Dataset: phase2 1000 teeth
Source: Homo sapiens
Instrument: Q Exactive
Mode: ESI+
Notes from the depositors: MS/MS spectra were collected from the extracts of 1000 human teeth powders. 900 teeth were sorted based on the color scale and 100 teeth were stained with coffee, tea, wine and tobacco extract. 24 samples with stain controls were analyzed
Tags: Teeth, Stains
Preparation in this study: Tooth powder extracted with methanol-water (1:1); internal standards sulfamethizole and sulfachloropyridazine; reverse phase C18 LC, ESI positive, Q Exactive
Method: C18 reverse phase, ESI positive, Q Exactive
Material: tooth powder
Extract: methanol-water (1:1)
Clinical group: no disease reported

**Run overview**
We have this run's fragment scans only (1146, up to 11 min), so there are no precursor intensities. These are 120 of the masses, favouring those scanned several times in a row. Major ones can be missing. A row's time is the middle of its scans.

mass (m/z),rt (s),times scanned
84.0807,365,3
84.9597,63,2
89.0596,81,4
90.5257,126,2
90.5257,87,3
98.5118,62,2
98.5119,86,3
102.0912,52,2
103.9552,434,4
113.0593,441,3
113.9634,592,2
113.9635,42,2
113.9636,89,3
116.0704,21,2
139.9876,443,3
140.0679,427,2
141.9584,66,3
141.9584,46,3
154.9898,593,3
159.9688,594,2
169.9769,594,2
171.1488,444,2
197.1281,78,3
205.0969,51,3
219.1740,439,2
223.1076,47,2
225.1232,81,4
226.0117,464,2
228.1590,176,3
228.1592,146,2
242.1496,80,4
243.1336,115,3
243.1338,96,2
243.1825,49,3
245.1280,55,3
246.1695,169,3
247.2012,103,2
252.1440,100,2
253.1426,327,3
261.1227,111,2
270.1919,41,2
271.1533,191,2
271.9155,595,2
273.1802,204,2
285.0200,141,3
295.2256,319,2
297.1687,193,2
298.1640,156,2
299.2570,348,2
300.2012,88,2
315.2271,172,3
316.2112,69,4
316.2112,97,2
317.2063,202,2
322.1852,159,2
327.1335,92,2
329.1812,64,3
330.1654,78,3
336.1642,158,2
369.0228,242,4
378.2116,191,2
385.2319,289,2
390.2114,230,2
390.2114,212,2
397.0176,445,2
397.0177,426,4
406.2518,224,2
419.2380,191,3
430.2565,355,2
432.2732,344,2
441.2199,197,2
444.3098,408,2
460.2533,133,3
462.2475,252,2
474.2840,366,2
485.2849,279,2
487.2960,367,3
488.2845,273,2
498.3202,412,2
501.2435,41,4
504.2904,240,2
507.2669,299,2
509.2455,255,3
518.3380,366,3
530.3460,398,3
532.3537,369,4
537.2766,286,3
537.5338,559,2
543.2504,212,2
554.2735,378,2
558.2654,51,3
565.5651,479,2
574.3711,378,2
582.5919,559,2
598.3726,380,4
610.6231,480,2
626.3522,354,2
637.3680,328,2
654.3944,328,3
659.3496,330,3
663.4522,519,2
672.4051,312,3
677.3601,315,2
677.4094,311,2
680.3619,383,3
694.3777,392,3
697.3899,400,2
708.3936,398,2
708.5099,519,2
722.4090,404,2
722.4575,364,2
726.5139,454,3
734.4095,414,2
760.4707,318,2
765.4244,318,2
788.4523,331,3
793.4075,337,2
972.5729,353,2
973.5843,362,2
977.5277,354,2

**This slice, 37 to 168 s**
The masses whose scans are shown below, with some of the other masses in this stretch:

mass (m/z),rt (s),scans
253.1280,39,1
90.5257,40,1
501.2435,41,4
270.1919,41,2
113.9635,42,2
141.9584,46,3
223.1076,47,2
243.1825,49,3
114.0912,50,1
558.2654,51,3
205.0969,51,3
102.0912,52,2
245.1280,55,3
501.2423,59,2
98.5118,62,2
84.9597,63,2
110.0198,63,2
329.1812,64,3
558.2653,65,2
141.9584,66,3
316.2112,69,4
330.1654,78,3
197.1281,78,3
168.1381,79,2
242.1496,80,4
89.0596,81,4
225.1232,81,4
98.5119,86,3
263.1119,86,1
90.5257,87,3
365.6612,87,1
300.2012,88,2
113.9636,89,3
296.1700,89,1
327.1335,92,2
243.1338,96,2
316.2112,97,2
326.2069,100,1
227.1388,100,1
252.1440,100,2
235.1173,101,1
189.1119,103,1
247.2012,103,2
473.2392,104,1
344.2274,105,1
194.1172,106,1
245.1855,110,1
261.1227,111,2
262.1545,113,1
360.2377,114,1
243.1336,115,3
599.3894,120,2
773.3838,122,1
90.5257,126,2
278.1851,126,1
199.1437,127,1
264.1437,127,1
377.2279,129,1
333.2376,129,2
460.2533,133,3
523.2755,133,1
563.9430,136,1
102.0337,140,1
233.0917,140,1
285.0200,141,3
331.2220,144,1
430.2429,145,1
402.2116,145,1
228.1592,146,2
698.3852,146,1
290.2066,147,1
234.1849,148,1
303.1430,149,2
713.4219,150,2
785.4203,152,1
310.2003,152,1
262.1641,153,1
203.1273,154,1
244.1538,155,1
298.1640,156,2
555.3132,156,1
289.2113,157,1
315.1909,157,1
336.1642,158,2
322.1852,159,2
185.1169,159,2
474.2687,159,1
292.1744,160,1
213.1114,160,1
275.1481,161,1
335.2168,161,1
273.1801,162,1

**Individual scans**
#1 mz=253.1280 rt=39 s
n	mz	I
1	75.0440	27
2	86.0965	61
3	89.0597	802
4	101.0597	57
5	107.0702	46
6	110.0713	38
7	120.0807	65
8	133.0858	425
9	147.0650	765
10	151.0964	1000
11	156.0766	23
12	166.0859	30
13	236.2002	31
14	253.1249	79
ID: C10H21O7+; most likely C10H20O7 as [M+H]+. No structure assigned. (p = 0.97).
Fragment ions:
- m/z 89.0597 C4H9O2+
- m/z 101.0597 C5H9O2+
- m/z 107.0702 C4H11O3+
- m/z 133.0858 C6H13O3+
- m/z 147.0650 C6H11O4+
- m/z 151.0964 C6H15O4+
- m/z 253.1249 C10H21O7+ precursor

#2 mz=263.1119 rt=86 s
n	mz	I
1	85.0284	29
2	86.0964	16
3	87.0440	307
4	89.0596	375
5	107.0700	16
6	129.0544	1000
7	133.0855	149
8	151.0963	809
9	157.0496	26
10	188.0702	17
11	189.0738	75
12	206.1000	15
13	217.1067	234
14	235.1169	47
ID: Ion formula C11H19O7+; adduct and structure open. (p = 0.95).
Possible structures for C11H18O7 [M+H]+ (probability):
- O=C1CCC(O)C(=O)OCCOCCOCCO1 (in silico) (8%)
- CC(=COCCOCCOCCO)C(=O)OC=O (4%)
- 1,4,7,10,13-pentaoxacyclohexadecane-14,16-dione, O=C1CC(=O)OCCOCCOCCOCCO1 (3%)
- other (85%)
Fragment ions:
- m/z 87.0440 C4H7O2+
- m/z 89.0596 C4H9O2+
- m/z 129.0544 C6H9O3+
- m/z 133.0855 C6H13O3+
- m/z 151.0963 C6H15O4+
- m/z 217.1067 C10H17O5+ loss of CH2O2
- m/z 235.1169 C10H19O6+ loss of CO

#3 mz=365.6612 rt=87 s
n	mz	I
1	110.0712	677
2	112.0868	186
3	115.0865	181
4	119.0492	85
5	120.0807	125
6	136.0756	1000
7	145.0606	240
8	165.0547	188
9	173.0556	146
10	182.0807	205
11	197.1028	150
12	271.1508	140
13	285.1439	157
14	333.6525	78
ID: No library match. No formula scored well. Small ions: 145.0606 C5H9N2O3+, 136.0756 C8H10NO+, 120.0807 C8H10N+, 115.0865 C5H11N2O+, 112.0868 C5H10N3+, 110.0712 C5H8N3+.

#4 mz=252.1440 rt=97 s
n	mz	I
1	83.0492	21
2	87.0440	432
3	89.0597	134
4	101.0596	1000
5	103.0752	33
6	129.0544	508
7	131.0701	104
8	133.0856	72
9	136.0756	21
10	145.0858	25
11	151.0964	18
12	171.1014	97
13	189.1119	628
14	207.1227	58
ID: Ion formula C10H22NO6+; adduct and structure open. (p = 1.00).
Fragment ions:
- m/z 87.0440 C4H7O2+
- m/z 89.0597 C4H9O2+
- m/z 101.0596 C5H9O2+
- m/z 129.0544 C6H9O3+
- m/z 131.0701 C6H11O3+
- m/z 133.0856 C6H13O3+
- m/z 171.1014 C9H15O3+
- m/z 189.1119 C9H17O4+ loss of CH5NO2
- m/z 207.1227 C9H19O5+ loss of CH3NO

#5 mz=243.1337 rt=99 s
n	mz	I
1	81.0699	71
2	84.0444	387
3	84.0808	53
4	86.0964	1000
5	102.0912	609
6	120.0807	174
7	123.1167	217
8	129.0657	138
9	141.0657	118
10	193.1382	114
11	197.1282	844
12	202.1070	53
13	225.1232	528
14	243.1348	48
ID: C11H19N2O4+; most likely C11H18N2O4 as [M+H]+. No structure assigned. (p = 0.89).
Possible structures for C11H18N2O4 [M+H]+ (probability):
- CC(C)CC1NC(=O)C(CCC(=O)O)NC1=O (14%)
- Pyroglutamylleucine, CC(C)CC(NC(=O)C1CCC(=O)N1)C(=O)O (6%)
- 3-(5-butan-2-yl-3,6-dioxopiperazin-2-yl)propanoic acid, CCC(C)C1NC(=O)C(CCC(=O)O)NC1=O (4%)
- PyroglutamylIsoleucine, CCC(C)C(NC(=O)C1CCC(=O)N1)C(=O)O (3%)
- other (73%)
Fragment ions:
- m/z 81.0699 C6H9+
- m/z 84.0444 C4H6NO+
- m/z 84.0808 C5H10N+
- m/z 86.0964 C5H12N+
- m/z 102.0912 C5H12NO+
- m/z 120.0807 C8H10N+
- m/z 123.1167 C9H15+
- m/z 129.0657 C5H9N2O2+
- m/z 141.0657 C6H9N2O2+
- m/z 197.1282 C10H17N2O2+ loss of CH2O2
- m/z 202.1070 C9H16NO4+ loss of C2H3N
- m/z 225.1232 C11H17N2O3+ loss of H2O
- m/z 243.1348 C11H19N2O4+ precursor

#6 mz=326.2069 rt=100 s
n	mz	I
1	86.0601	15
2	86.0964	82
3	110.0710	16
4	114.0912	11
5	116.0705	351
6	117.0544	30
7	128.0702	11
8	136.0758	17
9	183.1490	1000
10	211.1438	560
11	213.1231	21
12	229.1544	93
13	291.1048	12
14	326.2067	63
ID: C16H28N3O4+; most likely C16H27N3O4 as [M+H]+. No structure assigned. (p = 1.00).
Possible structures for C16H27N3O4 [M+H]+ (probability):
- Pro-Ile-Pro, CCC(C)C(NC(=O)C1CCCN1)C(=O)N1CCCC1C(=O)O (47%)
- Pro-Leu-Pro, CC(C)CC(NC(=O)C1CCCN1)C(=O)N1CCCC1C(=O)O (14%)
- other (39%)
Fragment ions:
- m/z 86.0964 C5H12N+
- m/z 116.0705 C5H10NO2+
- m/z 183.1490 C10H19N2O+
- m/z 211.1438 C11H19N2O2+
- m/z 229.1544 C11H21N2O3+ loss of C5H7NO
- m/z 326.2067 C16H28N3O4+ precursor

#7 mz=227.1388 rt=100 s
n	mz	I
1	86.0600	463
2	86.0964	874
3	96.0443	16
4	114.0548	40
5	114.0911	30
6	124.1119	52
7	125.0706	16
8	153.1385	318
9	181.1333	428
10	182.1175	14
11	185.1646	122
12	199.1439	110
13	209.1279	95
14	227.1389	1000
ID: C11H19N2O3+; most likely C11H18N2O3 as [M+H]+. No structure assigned. (p = 0.98).
Possible structures for C11H18N2O3 [M+H]+ (probability):
- CC(C)CC1NC(=O)C2C(O)CCN2C1=O (27%)
- cyclo(L-Leu-L-4-Hyp), CC(C)CC1NC(=O)C2CC(O)CN2C1=O (12%)
- cyclo(2-Hydroxy-Pro-Leu), CC(C)CC1NC(=O)C2(O)CCCN2C1=O (9%)
- CCC(C)C1NC(=O)C2C(O)CCN2C1=O (6%)
- CC(C)CC1N=C(O)C2CCC(O)N2C1=O (6%)
- other (40%)
Fragment ions:
- m/z 86.0600 C4H8NO+
- m/z 86.0964 C5H12N+
- m/z 114.0548 C5H8NO2+
- m/z 124.1119 C8H14N+
- m/z 153.1385 C9H17N2+ loss of C2H2O3
- m/z 181.1333 C10H17N2O+ loss of CH2O2
- m/z 199.1439 C10H19N2O2+ loss of CO
- m/z 209.1279 C11H17N2O2+ loss of H2O
- m/z 227.1389 C11H19N2O3+ precursor

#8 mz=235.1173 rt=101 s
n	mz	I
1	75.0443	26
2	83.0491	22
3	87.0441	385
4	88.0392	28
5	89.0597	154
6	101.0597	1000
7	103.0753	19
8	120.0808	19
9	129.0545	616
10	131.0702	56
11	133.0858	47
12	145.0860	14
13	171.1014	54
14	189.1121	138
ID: Ion formula C10H19O6+; adduct and structure open. (p = 1.00).
Fragment ions:
- m/z 87.0441 C4H7O2+
- m/z 89.0597 C4H9O2+
- m/z 101.0597 C5H9O2+
- m/z 129.0545 C6H9O3+
- m/z 131.0702 C6H11O3+
- m/z 133.0858 C6H13O3+
- m/z 171.1014 C9H15O3+ loss of CH2O2 + H2O
- m/z 189.1121 C9H17O4+ loss of CH2O2

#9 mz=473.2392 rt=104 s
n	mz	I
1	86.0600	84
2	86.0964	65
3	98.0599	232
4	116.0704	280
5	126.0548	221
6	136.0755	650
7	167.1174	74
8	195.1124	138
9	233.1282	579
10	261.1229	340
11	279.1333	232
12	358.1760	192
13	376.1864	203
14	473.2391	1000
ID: C24H33N4O6+; most likely C24H32N4O6 as [M+H]+. No structure assigned. (p = 0.99). Likely class: Polypeptides.
Possible structures for C24H32N4O6 [M+H]+ (probability):
- O=C(O)C1CCCN1C(=O)C(Cc1ccc(O)cc1)NC(=O)C1CCCN1C(=O)C1CCCN1 (in silico) (23%)
- other (77%)
Fragment ions:
- m/z 86.0600 C4H8NO+
- m/z 86.0964 C5H12N+
- m/z 98.0599 C5H8NO+
- m/z 116.0704 C5H10NO2+
- m/z 126.0548 C6H8NO2+
- m/z 136.0755 C8H10NO+
- m/z 167.1174 C9H15N2O+
- m/z 195.1124 C10H15N2O2+
- m/z 233.1282 C13H17N2O2+
- m/z 261.1229 C14H17N2O3+
- m/z 279.1333 C14H19N2O4+
- m/z 358.1760 C19H24N3O4+
- m/z 376.1864 C19H26N3O5+ loss of C5H7NO
- m/z 473.2391 C24H33N4O6+ precursor

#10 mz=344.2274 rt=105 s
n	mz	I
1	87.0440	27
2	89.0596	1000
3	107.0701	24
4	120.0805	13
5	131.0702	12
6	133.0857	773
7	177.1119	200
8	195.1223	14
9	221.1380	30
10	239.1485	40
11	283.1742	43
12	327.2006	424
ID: heptaethylene glycol, OCCOCCOCCOCCOCCOCCOCCO; C14H30O8, [M+NH4]+. No standard was run. (p = 0.96).
Possible structures for C14H30O8 [M+NH4]+ (probability):
- heptaethylene glycol, OCCOCCOCCOCCOCCOCCOCCO (96%)
- other (4%)
Fragment ions:
- m/z 89.0596 C4H9O2+ (*CCOCCO)
- m/z 133.0857 C6H13O3+ (*CCOCCOCCO)
- m/z 177.1119 C8H17O4+ (*CCOCCOCCOCCO)
- m/z 283.1742 C12H27O7+ (*OCCOCCOCCOCCOCCOCCO)
- m/z 327.2006 C14H31O8+ loss of NH3

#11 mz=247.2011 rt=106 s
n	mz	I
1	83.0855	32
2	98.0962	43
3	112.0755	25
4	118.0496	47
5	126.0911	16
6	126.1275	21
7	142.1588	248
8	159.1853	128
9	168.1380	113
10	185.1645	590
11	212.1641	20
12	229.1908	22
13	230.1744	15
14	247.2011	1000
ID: C12H27N2O3+; most likely C12H26N2O3 as [M+H]+. No structure assigned. (p = 0.86). Likely class: Carboxylic acids and derivatives.
Possible structures for C12H26N2O3 [M+H]+ (probability):
- NCCCCCCCCCNC(=O)OCCO (in silico) (13%)
- other (87%)
Fragment ions:
- m/z 83.0855 C6H11+
- m/z 98.0962 C6H12N+
- m/z 112.0755 C6H10NO+
- m/z 118.0496 C4H8NO3+
- m/z 142.1588 C9H20N+
- m/z 159.1853 C9H23N2+ loss of C3H4O3
- m/z 168.1380 C10H18NO+
- m/z 185.1645 C10H21N2O+ loss of C2H6O2
- m/z 247.2011 C12H27N2O3+ precursor

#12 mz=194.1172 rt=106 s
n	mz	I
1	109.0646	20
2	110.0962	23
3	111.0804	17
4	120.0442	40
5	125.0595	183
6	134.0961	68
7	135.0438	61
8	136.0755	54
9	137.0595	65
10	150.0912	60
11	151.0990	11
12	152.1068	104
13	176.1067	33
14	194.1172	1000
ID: C11H16NO2+; most likely C11H15NO2 as [M+H]+. No structure assigned. (p = 0.82).
Possible structures for C11H15NO2 [M+H]+ (probability):
- CC(=O)C1=C(C)NC(C)=C(C(C)=O)C1 (30%)
- 1-(5-acetyl-4,6-dimethyl-1,4-dihydropyridin-3-yl)ethanone, CC(=O)C1=CNC(C)=C(C(C)=O)C1C (11%)
- CC(=O)C1CC(O)=CC=C1N=C(C)C (3%)
- other (56%)
Fragment ions:
- m/z 109.0646 C7H9O+ loss of C4H7NO
- m/z 110.0962 C7H12N+ loss of C4H4O2
- m/z 111.0804 C7H11O+ loss of C4H5NO
- m/z 120.0442 C7H6NO+ loss of C4H10O
- m/z 125.0595 C7H9O2+ loss of C4H7N
- m/z 134.0961 C9H12N+ loss of C2H4O2
- m/z 135.0438 C8H7O2+ loss of C3H9N
- m/z 136.0755 C8H10NO+ loss of C3H6O
- m/z 137.0595 C8H9O2+ loss of C3H7N
- m/z 150.0912 C9H12NO+ loss of C2H4O
- m/z 152.1068 C9H14NO+ loss of C2H2O
- m/z 176.1067 C11H14NO+ loss of H2O
- m/z 194.1172 C11H16NO2+ precursor

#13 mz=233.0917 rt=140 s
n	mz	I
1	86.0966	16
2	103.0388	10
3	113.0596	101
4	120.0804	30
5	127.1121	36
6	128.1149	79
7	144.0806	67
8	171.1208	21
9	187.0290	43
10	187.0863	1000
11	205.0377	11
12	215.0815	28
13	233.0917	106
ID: Ion formula C12H13N2O3+; adduct and structure open. (p = 1.00).
Fragment ions:
- m/z 113.0596 C6H9O2+
- m/z 144.0806 C10H10N+ loss of C2H3NO3
- m/z 187.0863 C11H11N2O+ loss of CH2O2
- m/z 233.0917 C12H13N2O3+ precursor

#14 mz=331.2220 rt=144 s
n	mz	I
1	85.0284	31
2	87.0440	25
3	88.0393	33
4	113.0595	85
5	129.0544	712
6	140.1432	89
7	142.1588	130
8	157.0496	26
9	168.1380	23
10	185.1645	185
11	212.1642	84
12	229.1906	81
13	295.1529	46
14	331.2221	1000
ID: Tentative composition C16H31N2O5+. (p = 0.51).
Fragment ions:
- m/z 85.0284 C4H5O2+
- m/z 88.0393 C3H6NO2+
- m/z 113.0595 C6H9O2+
- m/z 129.0544 C6H9O3+
- m/z 140.1432 C9H18N+
- m/z 142.1588 C9H20N+
- m/z 185.1645 C10H21N2O+
- m/z 212.1642 C12H22NO2+
- m/z 229.1906 C12H25N2O2+
- m/z 331.2221 C16H31N2O5+ precursor

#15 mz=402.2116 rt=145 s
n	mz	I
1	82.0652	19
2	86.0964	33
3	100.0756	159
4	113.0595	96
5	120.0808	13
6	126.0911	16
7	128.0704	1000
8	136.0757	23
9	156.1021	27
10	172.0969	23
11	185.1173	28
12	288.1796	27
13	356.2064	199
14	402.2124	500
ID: Level 4: C19H32NO8+.
Fragment ions:
- m/z 113.0595 C6H9O2+
- m/z 356.2064 C18H30NO6+ loss of CH2O2
- m/z 402.2124 C19H32NO8+ precursor

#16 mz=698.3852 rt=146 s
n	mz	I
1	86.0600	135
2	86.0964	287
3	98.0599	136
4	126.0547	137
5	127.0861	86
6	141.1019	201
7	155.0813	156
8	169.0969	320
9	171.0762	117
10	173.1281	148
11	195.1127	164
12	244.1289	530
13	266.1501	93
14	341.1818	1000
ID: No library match. No formula scored well. Small ions: 173.1281 C8H17N2O2+, 171.0762 C7H11N2O3+, 169.0969 C8H13N2O2+, 155.0813 C7H11N2O2+, 141.1019 C7H13N2O+, 126.0547 C6H8NO2+, 98.0599 C5H8NO+, 86.0964 C5H12N+, 86.0600 C4H8NO+.

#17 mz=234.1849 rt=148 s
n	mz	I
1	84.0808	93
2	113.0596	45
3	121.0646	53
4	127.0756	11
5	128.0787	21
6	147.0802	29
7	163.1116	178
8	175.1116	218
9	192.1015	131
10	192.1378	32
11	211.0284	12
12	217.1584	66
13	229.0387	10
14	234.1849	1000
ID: C15H24NO+; most likely C15H23NO as [M+H]+. No structure assigned. (p = 0.96).
Fragment ions:
- m/z 84.0808 C5H10N+
- m/z 121.0646 C8H9O+
- m/z 147.0802 C10H11O+ loss of C5H13N
- m/z 163.1116 C11H15O+ loss of C4H9N
- m/z 175.1116 C12H15O+ loss of C3H9N
- m/z 192.1378 C12H18NO+ loss of C3H6
- m/z 217.1584 C15H21O+ loss of NH3
- m/z 234.1849 C15H24NO+ precursor

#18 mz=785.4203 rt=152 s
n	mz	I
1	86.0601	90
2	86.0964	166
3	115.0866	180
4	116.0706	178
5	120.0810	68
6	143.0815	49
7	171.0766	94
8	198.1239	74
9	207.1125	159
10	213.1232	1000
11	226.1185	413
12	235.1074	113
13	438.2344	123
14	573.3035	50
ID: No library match. No formula scored well. Small ions: 120.0810 C8H10N+, 116.0706 C5H10NO2+, 115.0866 C5H11N2O+, 86.0964 C5H12N+, 86.0601 C4H8NO+.

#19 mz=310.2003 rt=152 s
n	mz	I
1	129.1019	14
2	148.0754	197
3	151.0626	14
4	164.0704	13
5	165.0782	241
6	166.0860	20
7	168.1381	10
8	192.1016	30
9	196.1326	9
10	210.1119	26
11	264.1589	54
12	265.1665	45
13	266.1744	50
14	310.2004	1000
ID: Ion formula C17H28NO4+; adduct and structure open. (p = 0.98). Likely class: Benzene and substituted derivatives.
Possible structures for C17H27NO4 [M+H]+ (probability):
- 2-(2-butoxyethoxy)ethyl 4-(dimethylamino)benzoate, CCCCOCCOCCOC(=O)c1ccc(N(C)C)cc1 (31%)
- other (69%)
Fragment ions:
- m/z 148.0754 C9H10NO+
- m/z 164.0704 C9H10NO2+
- m/z 165.0782 C9H11NO2+•
- m/z 166.0860 C9H12NO2+
- m/z 192.1016 C11H14NO2+
- m/z 210.1119 C11H16NO3+
- m/z 264.1589 C15H22NO3+ loss of C2H6O
- m/z 265.1665 C15H23NO3+•
- m/z 266.1744 C15H24NO3+ loss of C2H4O
- m/z 310.2004 C17H28NO4+ precursor

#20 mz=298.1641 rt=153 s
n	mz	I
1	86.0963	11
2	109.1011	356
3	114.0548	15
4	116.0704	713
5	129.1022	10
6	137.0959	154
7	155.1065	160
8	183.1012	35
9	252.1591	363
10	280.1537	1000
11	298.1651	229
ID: C15H24NO5+; most likely C15H23NO5 as [M+H]+. No structure assigned. (p = 0.99). Likely class: Carboxylic acids and derivatives.
Possible structures for C15H23NO5 [M+H]+ (probability):
- CC1(C(=O)N2CCCC2C(=O)O)CCC(C(=O)O)C1(C)C (15%)
- CC1(C(=O)O)CCC(C(=O)N2CCCC2C(=O)O)C1(C)C (in silico) (13%)
- other (72%)
Fragment ions:
- m/z 109.1011 C8H13+
- m/z 116.0704 C5H10NO2+
- m/z 137.0959 C9H13O+
- m/z 155.1065 C9H15O2+
- m/z 252.1591 C14H22NO3+ loss of CH2O2
- m/z 280.1537 C15H22NO4+ loss of H2O
- m/z 298.1651 C15H24NO5+ precursor

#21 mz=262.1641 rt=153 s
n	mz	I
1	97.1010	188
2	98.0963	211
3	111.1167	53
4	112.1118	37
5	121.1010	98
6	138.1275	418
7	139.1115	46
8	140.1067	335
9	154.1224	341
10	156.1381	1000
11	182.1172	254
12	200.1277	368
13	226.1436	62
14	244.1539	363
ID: C12H24NO5+; most likely C12H23NO5 as [M+H]+. No structure assigned. (p = 0.99).
Fragment ions:
- m/z 97.1010 C7H13+
- m/z 98.0963 C6H12N+
- m/z 111.1167 C8H15+
- m/z 121.1010 C9H13+
- m/z 138.1275 C9H16N+
- m/z 139.1115 C9H15O+
- m/z 140.1067 C8H14NO+
- m/z 154.1224 C9H16NO+
- m/z 156.1381 C9H18NO+
- m/z 182.1172 C10H16NO2+
- m/z 200.1277 C10H18NO3+ loss of C2H6O2
- m/z 226.1436 C12H20NO3+ loss of 2 H2O
- m/z 244.1539 C12H22NO4+ loss of H2O

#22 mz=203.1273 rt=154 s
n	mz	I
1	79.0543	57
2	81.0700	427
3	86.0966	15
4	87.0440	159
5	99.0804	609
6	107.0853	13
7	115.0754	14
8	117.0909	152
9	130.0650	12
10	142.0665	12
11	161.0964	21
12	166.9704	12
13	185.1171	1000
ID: C10H19O4+; most likely C10H18O4 as [M+H]+. No structure assigned. (p = 0.85).
Fragment ions:
- m/z 79.0543 C6H7+
- m/z 81.0700 C6H9+
- m/z 87.0440 C4H7O2+
- m/z 99.0804 C6H11O+
- m/z 117.0909 C6H13O2+ loss of C4H6O2
- m/z 185.1171 C10H17O3+ loss of H2O

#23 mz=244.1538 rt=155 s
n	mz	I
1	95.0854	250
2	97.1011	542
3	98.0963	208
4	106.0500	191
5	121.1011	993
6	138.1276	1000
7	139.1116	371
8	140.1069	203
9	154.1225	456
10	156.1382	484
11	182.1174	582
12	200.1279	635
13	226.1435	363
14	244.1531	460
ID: Comes out with scan 21, and together they fit one molecule, C12H23NO5, as [M+H]+ there and [M+H-H2O]+ here. So this ion is probably C12H22NO4+.
Fragment ions:
- m/z 95.0854 C7H11+
- m/z 97.1011 C7H13+
- m/z 98.0963 C6H12N+
- m/z 106.0500 C3H8NO3+
- m/z 121.1011 C9H13+
- m/z 138.1276 C9H16N+
- m/z 139.1116 C9H15O+
- m/z 140.1069 C8H14NO+
- m/z 154.1225 C9H16NO+ loss of C3H6O3
- m/z 156.1382 C9H18NO+ loss of C3H4O3
- m/z 182.1174 C10H16NO2+ loss of C2H6O2
- m/z 200.1279 C10H18NO3+ loss of C2H4O
- m/z 226.1435 C12H20NO3+ loss of H2O
- m/z 244.1531 C12H22NO4+ precursor

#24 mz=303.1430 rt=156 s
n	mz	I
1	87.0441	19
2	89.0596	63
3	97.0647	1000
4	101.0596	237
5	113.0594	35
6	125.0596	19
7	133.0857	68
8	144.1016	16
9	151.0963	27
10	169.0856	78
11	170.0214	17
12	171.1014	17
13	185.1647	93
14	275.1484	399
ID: Tentative composition C14H23O7+. (p = 0.77).
Fragment ions:
- m/z 89.0596 C4H9O2+
- m/z 97.0647 C6H9O+
- m/z 101.0596 C5H9O2+
- m/z 133.0857 C6H13O3+
- m/z 169.0856 C9H13O3+
- m/z 275.1484 C13H23O6+ loss of CO

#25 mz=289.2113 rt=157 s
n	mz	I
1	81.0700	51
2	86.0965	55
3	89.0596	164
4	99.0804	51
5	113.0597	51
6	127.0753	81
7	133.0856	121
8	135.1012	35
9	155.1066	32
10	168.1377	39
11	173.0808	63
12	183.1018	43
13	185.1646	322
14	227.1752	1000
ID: C14H29N2O4+; most likely C14H28N2O4 as [M+H]+. No structure assigned. (p = 0.96).
Possible structures for C14H28N2O4 [M+H]+ (probability):
- CC(=O)NCCCCCCCCCNC(=O)OCCO (in silico) (13%)
- other (87%)
Fragment ions:
- m/z 81.0700 C6H9+
- m/z 86.0965 C5H12N+
- m/z 99.0804 C6H11O+
- m/z 113.0597 C6H9O2+
- m/z 127.0753 C7H11O2+
- m/z 173.0808 C8H13O4+
- m/z 185.1646 C10H21N2O+
- m/z 227.1752 C12H23N2O2+ loss of C2H6O2

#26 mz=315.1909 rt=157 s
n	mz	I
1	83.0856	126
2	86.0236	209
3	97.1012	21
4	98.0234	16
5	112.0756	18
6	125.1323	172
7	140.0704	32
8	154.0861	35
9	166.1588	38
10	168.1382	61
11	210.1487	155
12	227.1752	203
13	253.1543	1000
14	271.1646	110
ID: C15H27N2O5+; most likely C15H26N2O5 as [M+H]+. No structure assigned. (p = 0.98).
Fragment ions:
- m/z 83.0856 C6H11+
- m/z 86.0236 C3H4NO2+
- m/z 125.1323 C9H17+
- m/z 168.1382 C10H18NO+
- m/z 210.1487 C12H20NO2+
- m/z 227.1752 C12H23N2O2+ loss of C3H4O3
- m/z 253.1543 C13H21N2O3+ loss of C2H6O2
- m/z 271.1646 C13H23N2O4+ loss of C2H4O

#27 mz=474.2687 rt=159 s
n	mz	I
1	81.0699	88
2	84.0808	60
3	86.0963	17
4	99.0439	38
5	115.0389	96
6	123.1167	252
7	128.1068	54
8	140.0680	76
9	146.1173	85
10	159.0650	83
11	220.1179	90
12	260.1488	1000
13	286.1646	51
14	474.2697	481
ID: C23H40NO9+; most likely C23H39NO9 as [M+H]+. No structure assigned. (p = 0.94).
Possible structures for C23H39NO9 [M+H]+ (probability):
- COC(=O)CCC(=O)OCCOCCN1C(C)(C)CC(OC(=O)CCC(=O)OC)CC1(C)C (in silico) (22%)
- other (78%)
Fragment ions:
- m/z 81.0699 C6H9+
- m/z 84.0808 C5H10N+
- m/z 115.0389 C5H7O3+
- m/z 123.1167 C9H15+
- m/z 128.1068 C7H14NO+
- m/z 146.1173 C7H16NO2+
- m/z 159.0650 C7H11O4+
- m/z 220.1179 C9H18NO5+
- m/z 260.1488 C12H22NO5+
- m/z 286.1646 C14H24NO5+
- m/z 474.2697 C23H40NO9+ precursor

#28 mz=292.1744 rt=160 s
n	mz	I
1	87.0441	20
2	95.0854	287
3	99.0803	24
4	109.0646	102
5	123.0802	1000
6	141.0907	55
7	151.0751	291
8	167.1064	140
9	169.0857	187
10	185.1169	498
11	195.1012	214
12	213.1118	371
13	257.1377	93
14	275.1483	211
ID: C13H26NO6+; most likely C13H22O6 as [M+NH4]+. No structure assigned. (p = 0.98).
Fragment ions:
- m/z 95.0854 C7H11+
- m/z 109.0646 C7H9O+
- m/z 123.0802 C8H11O+
- m/z 141.0907 C8H13O2+
- m/z 151.0751 C9H11O2+
- m/z 167.1064 C10H15O2+
- m/z 185.1169 C10H17O3+
- m/z 195.1012 C11H15O3+
- m/z 213.1118 C11H17O4+
- m/z 257.1377 C13H21O5+ loss of H2O + NH3
- m/z 275.1483 C13H23O6+ loss of NH3

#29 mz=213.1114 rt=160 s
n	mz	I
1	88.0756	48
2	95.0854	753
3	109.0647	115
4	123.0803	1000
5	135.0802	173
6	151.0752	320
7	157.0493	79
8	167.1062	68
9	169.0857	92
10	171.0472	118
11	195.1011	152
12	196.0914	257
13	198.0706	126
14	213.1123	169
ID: Ion formula C11H17O4+; adduct and structure open. (p = 1.00).
Fragment ions:
- m/z 95.0854 C7H11+
- m/z 109.0647 C7H9O+
- m/z 123.0803 C8H11O+ loss of C3H6O3
- m/z 135.0802 C9H11O+ loss of C2H6O3
- m/z 151.0752 C9H11O2+ loss of C2H6O2
- m/z 157.0493 C7H9O4+ loss of C4H8
- m/z 167.1062 C10H15O2+ loss of CH2O2
- m/z 169.0857 C9H13O3+ loss of C2H4O
- m/z 195.1011 C11H15O3+ loss of H2O
- m/z 213.1123 C11H17O4+ precursor

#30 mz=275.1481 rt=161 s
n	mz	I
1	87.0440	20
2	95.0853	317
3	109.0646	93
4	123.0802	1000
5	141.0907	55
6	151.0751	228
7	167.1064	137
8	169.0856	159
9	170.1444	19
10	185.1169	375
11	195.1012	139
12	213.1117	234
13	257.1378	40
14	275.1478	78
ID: Appears at about the same time as scan 28, and the two masses fit one molecule, C13H22O6, as [M+NH4]+ there and [M+H]+ here. That would make the ion C13H23O6+.
Fragment ions:
- m/z 95.0853 C7H11+
- m/z 109.0646 C7H9O+
- m/z 123.0802 C8H11O+
- m/z 141.0907 C8H13O2+
- m/z 151.0751 C9H11O2+
- m/z 167.1064 C10H15O2+
- m/z 169.0856 C9H13O3+
- m/z 185.1169 C10H17O3+ loss of C3H6O3
- m/z 195.1012 C11H15O3+
- m/z 213.1117 C11H17O4+ loss of C2H6O2
- m/z 275.1478 C13H23O6+ precursor

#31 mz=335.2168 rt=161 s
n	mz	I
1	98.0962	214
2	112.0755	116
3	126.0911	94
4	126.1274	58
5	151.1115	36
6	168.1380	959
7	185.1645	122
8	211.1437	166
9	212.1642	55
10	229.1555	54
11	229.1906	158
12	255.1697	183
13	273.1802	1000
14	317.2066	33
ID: C15H31N2O6+; most likely C15H30N2O6 as [M+H]+. No structure assigned. (p = 1.00).
Possible structures for C15H30N2O6 [M+H]+ (probability):
- CC(CCNC(=O)OCCO)CC(C)(C)CNC(=O)OCCO (19%)
- CC(CNC(=O)OCCO)CC(C)(C)CCNC(=O)OCCO (11%)
- O=C(NCCCCCCCCCNC(=O)OCCO)OCCO (in silico) (4%)
- other (66%)
Fragment ions:
- m/z 98.0962 C6H12N+
- m/z 112.0755 C6H10NO+
- m/z 126.0911 C7H12NO+
- m/z 126.1274 C8H16N+
- m/z 168.1380 C10H18NO+
- m/z 185.1645 C10H21N2O+
- m/z 212.1642 C12H22NO2+
- m/z 229.1555 C11H21N2O3+
- m/z 229.1906 C12H25N2O2+
- m/z 255.1697 C13H23N2O3+
- m/z 273.1802 C13H25N2O4+ loss of C2H6O2

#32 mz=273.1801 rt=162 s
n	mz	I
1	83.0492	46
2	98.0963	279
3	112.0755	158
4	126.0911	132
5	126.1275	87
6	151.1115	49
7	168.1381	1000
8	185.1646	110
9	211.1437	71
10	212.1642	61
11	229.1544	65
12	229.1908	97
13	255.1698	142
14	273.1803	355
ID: Ion formula C13H25N2O4+; adduct and structure open. (p = 1.00).
Fragment ions:
- m/z 83.0492 C5H7O+
- m/z 98.0963 C6H12N+
- m/z 112.0755 C6H10NO+
- m/z 126.0911 C7H12NO+
- m/z 126.1275 C8H16N+
- m/z 151.1115 C10H15O+
- m/z 168.1381 C10H18NO+
- m/z 185.1646 C10H21N2O+ loss of C3H4O3
- m/z 211.1437 C11H19N2O2+ loss of C2H6O2
- m/z 212.1642 C12H22NO2+ loss of CH3NO2
- m/z 229.1544 C11H21N2O3+ loss of C2H4O
- m/z 229.1908 C12H25N2O2+ loss of CO2
- m/z 255.1698 C13H23N2O3+ loss of H2O
- m/z 273.1803 C13H25N2O4+ precursor

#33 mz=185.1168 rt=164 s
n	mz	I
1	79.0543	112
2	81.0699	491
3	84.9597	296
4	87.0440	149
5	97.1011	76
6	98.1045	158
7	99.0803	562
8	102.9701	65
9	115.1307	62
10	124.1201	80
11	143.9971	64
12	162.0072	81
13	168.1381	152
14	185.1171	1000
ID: Ion formula C10H17O3+; adduct and structure open. (p = 0.98).
Fragment ions:
- m/z 79.0543 C6H7+
- m/z 81.0699 C6H9+
- m/z 87.0440 C4H7O2+ loss of C6H10O
- m/z 97.1011 C7H13+ loss of C3H4O3
- m/z 99.0803 C6H11O+ loss of C4H6O2
- m/z 185.1171 C10H17O3+ precursor

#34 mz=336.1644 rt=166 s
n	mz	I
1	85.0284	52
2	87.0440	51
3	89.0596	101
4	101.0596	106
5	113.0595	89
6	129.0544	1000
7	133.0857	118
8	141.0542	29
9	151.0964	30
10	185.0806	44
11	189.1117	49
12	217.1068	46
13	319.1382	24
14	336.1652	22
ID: C14H26NO8+; most likely C14H22O8 as [M+NH4]+. No structure assigned. (p = 0.96).
Possible structures for C14H22O8 [M+NH4]+ (probability):
- CC(=O)CC(=O)OCCOCCOCCOC(=O)CC(C)=O (26%)
- other (74%)
Fragment ions:
- m/z 85.0284 C4H5O2+
- m/z 87.0440 C4H7O2+
- m/z 89.0596 C4H9O2+
- m/z 101.0596 C5H9O2+
- m/z 113.0595 C6H9O2+
- m/z 129.0544 C6H9O3+
- m/z 133.0857 C6H13O3+
- m/z 185.0806 C9H13O4+
- m/z 189.1117 C9H17O4+
- m/z 217.1068 C10H17O5+
- m/z 336.1652 C14H26NO8+ precursor

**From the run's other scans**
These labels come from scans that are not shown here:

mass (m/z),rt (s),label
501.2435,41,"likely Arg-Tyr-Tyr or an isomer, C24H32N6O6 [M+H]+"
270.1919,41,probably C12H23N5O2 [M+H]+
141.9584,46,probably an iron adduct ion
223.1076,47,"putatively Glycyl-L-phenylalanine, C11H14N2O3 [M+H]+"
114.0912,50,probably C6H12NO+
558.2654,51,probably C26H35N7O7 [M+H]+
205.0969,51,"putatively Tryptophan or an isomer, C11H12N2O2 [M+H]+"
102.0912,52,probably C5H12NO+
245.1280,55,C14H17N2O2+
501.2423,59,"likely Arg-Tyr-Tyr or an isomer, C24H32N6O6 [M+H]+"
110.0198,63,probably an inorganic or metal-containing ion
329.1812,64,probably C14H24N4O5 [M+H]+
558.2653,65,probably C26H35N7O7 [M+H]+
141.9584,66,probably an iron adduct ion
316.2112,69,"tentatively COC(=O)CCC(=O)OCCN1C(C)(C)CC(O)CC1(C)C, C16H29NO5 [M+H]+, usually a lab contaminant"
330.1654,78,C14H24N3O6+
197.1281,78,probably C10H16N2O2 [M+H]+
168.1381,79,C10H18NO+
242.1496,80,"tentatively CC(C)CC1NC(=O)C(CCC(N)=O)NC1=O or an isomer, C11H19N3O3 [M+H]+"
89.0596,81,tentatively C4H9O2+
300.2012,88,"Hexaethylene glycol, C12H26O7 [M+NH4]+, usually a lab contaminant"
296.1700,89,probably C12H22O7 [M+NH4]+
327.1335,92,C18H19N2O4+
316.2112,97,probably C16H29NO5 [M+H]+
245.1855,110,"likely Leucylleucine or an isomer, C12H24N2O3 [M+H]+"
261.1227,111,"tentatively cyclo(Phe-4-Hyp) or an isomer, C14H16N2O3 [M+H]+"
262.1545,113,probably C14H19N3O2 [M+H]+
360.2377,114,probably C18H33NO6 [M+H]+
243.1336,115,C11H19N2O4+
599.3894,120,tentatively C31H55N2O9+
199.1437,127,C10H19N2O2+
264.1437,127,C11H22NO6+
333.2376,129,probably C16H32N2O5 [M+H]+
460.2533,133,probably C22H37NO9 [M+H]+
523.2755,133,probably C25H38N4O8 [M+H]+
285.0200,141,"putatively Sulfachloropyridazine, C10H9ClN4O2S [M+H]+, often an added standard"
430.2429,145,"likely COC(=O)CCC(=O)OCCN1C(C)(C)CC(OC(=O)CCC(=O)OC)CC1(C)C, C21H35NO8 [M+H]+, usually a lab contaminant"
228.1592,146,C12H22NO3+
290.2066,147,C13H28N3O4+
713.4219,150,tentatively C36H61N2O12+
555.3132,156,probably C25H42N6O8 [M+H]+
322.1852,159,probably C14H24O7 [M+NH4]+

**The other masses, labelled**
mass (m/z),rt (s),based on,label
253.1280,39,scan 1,probably C10H20O7 [M+H]+
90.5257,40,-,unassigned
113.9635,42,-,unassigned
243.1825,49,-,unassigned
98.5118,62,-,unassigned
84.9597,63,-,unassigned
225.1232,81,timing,probably [M+H-NH3]+ of the molecule that gives 242.1496 (tentatively CC(C)CC1NC(=O)C(CCC(N)=O)NC1=O or an isomer)
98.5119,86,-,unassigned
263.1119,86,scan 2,C11H19O7+
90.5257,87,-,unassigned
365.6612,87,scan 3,unassigned
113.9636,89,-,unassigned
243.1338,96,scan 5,probably C11H18N2O4 [M+H]+
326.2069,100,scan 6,probably C16H27N3O4 [M+H]+
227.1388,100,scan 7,probably C11H18N2O3 [M+H]+
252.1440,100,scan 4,C10H22NO6+
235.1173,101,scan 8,C10H19O6+
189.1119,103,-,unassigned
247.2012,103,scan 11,probably C12H26N2O3 [M+H]+
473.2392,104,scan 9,probably C24H32N4O6 [M+H]+
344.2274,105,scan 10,"heptaethylene glycol, C14H30O8 [M+NH4]+, usually a lab contaminant"
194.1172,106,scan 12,probably C11H15NO2 [M+H]+
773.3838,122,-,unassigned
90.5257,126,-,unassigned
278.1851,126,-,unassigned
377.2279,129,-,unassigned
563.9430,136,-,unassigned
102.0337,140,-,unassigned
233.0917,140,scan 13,C12H13N2O3+
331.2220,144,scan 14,tentatively C16H31N2O5+
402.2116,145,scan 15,C19H32NO8+
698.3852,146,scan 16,unassigned
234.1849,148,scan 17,probably C15H23NO [M+H]+
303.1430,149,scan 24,tentatively C14H23O7+
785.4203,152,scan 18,unassigned
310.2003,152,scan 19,C17H28NO4+
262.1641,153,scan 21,probably C12H23NO5 [M+H]+
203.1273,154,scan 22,probably C10H18O4 [M+H]+
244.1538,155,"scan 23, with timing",probably [M+H-H2O]+ of the molecule that gives 262.1641 (C12H23NO5)
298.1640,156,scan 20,probably C15H23NO5 [M+H]+
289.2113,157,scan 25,probably C14H28N2O4 [M+H]+
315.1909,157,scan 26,probably C15H26N2O5 [M+H]+
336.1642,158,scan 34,probably C14H22O8 [M+NH4]+
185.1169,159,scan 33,C10H17O3+
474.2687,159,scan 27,probably C23H39NO9 [M+H]+
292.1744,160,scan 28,probably C13H22O6 [M+NH4]+
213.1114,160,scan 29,C11H17O4+
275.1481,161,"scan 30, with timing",probably [M+H]+ of the molecule that gives 292.1744 (C13H22O6)
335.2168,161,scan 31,probably C15H30N2O6 [M+H]+
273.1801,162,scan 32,C13H25N2O4+

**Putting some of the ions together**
- At 80 s, 2 masses probably come from one molecule, tentatively CC(C)CC1NC(=O)C(CCC(N)=O)NC1=O or an isomer (C11H19N3O3): 242.1496 [M+H]+ and 225.1232 [M+H-NH3]+.
- At 153 s, 2 masses probably come from one molecule, C12H23NO5: 262.1641 [M+H]+ and 244.1538 [M+H-H2O]+.
- At 160 s, 2 masses probably come from one molecule, C13H22O6: 292.1744 [M+NH4]+ and 275.1481 [M+H]+.